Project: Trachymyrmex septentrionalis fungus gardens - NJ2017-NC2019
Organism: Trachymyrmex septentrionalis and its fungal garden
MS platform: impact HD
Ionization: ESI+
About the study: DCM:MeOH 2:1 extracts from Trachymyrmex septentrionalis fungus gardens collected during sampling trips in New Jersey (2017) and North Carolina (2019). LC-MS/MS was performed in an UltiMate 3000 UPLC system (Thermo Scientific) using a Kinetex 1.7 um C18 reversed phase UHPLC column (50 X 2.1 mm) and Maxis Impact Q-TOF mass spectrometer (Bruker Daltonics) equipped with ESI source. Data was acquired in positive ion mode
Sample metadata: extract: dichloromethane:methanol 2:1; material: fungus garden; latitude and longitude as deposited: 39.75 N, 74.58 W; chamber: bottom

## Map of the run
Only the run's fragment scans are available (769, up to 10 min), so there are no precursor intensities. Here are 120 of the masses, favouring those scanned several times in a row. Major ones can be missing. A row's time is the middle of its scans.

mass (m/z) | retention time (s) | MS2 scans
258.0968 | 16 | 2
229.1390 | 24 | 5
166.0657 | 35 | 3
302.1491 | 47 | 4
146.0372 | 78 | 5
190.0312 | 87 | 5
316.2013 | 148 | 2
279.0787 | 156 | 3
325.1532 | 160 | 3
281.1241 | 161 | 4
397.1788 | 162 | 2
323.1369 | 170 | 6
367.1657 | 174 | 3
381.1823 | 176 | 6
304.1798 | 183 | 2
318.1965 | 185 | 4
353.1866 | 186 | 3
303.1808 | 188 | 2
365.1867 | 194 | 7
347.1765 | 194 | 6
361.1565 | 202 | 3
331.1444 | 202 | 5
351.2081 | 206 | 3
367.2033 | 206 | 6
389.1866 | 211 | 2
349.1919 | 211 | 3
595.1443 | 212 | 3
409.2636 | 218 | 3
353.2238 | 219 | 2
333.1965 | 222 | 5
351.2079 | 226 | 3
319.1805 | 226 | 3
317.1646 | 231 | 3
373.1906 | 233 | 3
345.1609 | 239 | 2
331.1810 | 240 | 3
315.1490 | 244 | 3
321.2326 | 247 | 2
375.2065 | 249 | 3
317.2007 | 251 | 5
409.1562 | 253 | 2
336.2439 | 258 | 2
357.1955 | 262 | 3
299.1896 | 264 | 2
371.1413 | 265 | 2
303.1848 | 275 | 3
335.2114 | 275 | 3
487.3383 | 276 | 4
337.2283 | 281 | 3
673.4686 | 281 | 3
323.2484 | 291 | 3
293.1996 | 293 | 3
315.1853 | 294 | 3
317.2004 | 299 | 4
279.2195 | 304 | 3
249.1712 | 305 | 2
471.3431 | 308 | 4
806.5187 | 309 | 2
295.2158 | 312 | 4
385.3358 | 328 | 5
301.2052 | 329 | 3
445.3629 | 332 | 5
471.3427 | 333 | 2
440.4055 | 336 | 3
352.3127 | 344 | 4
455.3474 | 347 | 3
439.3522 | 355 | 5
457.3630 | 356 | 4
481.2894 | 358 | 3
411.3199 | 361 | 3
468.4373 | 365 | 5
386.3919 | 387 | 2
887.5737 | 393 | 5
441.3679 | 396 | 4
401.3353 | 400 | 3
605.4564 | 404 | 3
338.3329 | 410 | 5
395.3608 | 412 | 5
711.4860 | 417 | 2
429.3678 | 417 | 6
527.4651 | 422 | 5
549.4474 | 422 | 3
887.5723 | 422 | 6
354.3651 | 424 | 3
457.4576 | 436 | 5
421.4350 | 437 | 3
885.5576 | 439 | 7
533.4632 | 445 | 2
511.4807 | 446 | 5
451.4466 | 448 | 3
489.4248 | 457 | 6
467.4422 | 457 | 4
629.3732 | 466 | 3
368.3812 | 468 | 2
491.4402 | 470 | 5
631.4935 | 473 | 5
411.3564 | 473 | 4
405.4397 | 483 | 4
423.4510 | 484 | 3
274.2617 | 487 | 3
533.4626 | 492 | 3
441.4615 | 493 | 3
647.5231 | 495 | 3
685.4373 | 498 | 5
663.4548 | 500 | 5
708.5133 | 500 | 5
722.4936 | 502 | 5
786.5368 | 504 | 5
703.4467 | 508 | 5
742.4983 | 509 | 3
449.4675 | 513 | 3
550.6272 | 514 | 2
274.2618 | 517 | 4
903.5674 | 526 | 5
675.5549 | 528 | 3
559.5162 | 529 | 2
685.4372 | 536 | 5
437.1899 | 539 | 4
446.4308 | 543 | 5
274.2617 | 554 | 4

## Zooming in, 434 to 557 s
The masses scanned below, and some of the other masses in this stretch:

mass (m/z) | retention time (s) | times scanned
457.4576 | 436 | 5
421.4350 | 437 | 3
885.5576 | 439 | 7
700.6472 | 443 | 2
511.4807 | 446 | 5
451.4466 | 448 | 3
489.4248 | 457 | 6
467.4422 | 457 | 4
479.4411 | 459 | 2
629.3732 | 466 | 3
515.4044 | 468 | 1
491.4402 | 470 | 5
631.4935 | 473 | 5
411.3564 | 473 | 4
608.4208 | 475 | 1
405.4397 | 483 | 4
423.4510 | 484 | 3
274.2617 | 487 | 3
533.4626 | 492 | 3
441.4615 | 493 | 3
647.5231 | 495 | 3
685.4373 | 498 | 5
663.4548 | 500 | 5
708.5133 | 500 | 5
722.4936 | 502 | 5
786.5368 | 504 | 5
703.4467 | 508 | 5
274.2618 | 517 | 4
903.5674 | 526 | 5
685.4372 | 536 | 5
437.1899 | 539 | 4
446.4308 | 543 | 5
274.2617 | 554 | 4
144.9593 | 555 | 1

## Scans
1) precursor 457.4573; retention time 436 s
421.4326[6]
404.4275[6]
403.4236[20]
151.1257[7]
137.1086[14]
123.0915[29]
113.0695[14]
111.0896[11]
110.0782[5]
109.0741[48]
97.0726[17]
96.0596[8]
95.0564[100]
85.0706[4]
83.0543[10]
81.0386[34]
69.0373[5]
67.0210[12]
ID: Neutral losses: 3 H2O to 403.4236. Low-mass fragments fit 123.0915 C7H11N2+. No formula scored well. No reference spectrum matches.

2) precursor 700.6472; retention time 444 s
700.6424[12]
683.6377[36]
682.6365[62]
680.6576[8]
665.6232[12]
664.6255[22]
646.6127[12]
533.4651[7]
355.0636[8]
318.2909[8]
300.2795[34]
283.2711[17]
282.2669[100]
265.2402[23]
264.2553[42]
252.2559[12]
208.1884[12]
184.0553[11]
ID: Tentative composition C42H86NO6+. A better scan would help confirm this. Much of the strong signal is not assigned to this ion.

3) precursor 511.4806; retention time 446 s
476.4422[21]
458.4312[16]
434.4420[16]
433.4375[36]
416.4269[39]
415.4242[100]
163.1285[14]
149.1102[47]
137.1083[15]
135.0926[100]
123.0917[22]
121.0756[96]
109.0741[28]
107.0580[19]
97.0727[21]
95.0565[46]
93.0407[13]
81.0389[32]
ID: Neutral losses: H2O + NH3 to 476.4422. Low-mass fragments fit 123.0917 C7H11N2+, 121.0756 C7H9N2+. No formula scored well. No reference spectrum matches.

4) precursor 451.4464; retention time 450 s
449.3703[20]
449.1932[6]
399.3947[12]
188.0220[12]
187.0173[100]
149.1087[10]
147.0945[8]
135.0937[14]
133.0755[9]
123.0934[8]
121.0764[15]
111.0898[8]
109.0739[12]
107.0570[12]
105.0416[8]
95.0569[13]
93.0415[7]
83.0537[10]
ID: Low-mass fragments fit 121.0764 C7H9N2+. No formula scored well. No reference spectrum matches.

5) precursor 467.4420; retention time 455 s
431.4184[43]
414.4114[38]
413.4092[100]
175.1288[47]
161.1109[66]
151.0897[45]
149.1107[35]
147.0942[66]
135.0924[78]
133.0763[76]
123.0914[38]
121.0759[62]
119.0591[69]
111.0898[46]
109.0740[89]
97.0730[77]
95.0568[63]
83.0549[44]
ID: Neutral losses: 3 H2O to 413.4092. Low-mass fragments fit 123.0914 C7H11N2+, 121.0759 C7H9N2+. No formula scored well. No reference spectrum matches.

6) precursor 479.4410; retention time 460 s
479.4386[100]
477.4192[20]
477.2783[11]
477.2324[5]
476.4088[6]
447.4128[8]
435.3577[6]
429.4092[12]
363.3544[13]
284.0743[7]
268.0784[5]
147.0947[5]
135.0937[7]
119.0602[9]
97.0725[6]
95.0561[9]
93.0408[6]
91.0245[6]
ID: Neutral losses: CH4O to 447.4128. Low-mass fragments fit 119.0602 C7H7N2+. No formula scored well. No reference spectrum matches.

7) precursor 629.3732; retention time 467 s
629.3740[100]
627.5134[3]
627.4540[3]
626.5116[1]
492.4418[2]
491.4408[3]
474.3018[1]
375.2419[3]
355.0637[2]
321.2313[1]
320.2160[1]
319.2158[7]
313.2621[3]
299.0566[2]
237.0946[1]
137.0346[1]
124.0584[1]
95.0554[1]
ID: Tentative composition C38H55NaO4P+. This ion alone may not settle the call.

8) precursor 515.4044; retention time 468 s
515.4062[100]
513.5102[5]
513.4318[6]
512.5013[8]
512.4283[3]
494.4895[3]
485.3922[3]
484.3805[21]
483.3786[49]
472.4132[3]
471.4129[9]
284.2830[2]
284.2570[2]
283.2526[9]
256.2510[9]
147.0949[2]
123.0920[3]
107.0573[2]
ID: Neutral losses: CO2 to 471.4129. Low-mass fragments fit 123.0920 C7H11N2+. No formula scored well. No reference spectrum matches.

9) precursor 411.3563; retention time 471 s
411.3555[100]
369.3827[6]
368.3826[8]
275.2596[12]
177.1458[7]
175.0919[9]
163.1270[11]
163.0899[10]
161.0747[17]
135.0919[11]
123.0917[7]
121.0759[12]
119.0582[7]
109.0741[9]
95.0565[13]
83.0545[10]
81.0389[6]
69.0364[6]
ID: Low-mass fragments fit 135.0919 C8H11N2+, 123.0917 C7H11N2+, 121.0759 C7H9N2+. No formula scored well. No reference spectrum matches.

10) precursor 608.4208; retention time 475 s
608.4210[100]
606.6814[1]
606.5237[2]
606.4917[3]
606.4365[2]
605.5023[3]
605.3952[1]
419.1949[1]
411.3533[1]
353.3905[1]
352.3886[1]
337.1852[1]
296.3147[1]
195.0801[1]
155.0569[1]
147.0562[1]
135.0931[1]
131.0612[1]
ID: Tentative composition C36H60NNaO3P+. This ion alone may not settle the call.

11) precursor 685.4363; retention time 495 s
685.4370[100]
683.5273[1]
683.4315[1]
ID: Ion formula C42H63NaO4P+; adduct and structure open. This ion alone may not settle the call.

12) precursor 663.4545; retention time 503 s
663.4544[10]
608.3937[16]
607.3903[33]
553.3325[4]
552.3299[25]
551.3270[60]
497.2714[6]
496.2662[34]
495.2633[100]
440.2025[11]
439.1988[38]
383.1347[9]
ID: Tris(2,4-di-tert-butylphenyl)phosphate, C42H63O4P, [M+H]+, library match (level 2). SMILES CC(C)(C)c1ccc(OP(=O)(Oc2ccc(C(C)(C)C)cc2C(C)(C)C)Oc2ccc(C(C)(C)C)cc2C(C)(C)C)c(C(C)(C)C)c1. Class: Organic phosphoric acids and derivatives.
Peak assignments: 551.3270: C34H48O4P+ (loss of C8H16); 607.3903: C38H56O4P+ (loss of C4H8); 663.4544: precursor

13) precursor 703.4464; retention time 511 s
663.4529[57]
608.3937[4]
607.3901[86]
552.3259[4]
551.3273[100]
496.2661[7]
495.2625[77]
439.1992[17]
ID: Tentative composition C42H65NaO5P+.
Peak assignments: 495.2625: C28H41NaO4P+

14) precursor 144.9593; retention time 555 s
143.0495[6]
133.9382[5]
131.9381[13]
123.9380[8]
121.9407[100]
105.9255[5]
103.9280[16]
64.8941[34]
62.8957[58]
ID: Likely inorganic or metal-containing ion.

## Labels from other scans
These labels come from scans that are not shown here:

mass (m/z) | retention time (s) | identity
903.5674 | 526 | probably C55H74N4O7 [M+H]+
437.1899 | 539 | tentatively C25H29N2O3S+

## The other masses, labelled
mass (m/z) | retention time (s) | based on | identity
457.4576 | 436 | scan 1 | no label
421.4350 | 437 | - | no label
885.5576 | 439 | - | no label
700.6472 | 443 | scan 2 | tentatively C42H86NO6+ (the spectrum may be mixed)
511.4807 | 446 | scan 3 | no label
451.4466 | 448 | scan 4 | no label
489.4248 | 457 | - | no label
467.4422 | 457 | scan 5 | no label
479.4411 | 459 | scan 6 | no label
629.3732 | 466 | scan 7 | tentatively C38H55NaO4P+
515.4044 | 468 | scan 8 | no label
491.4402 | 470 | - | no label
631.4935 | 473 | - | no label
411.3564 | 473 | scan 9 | no label
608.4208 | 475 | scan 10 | tentatively C36H60NNaO3P+
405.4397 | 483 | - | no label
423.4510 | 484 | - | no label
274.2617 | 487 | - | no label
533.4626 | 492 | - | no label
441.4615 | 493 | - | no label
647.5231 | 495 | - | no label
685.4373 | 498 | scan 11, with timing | probably [M+Na]+ of the molecule that gives 663.4548 (putatively Tris(2,4-di-tert-butylphenyl)phosphate), usually a lab contaminant
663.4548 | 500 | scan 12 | putatively Tris(2,4-di-tert-butylphenyl)phosphate, C42H63O4P [M+H]+, usually a lab contaminant
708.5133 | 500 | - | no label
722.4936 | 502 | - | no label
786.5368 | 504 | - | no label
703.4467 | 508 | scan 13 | tentatively C42H65NaO5P+
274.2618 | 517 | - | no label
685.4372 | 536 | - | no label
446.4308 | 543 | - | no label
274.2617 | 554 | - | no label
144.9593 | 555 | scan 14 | probably an inorganic or metal-containing ion

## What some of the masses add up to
- At 500 s, 2 masses probably come from one molecule, putatively Tris(2,4-di-tert-butylphenyl)phosphate (C42H63O4P), usually a lab contaminant: 663.4548 [M+H]+ and 685.4373 [M+Na]+.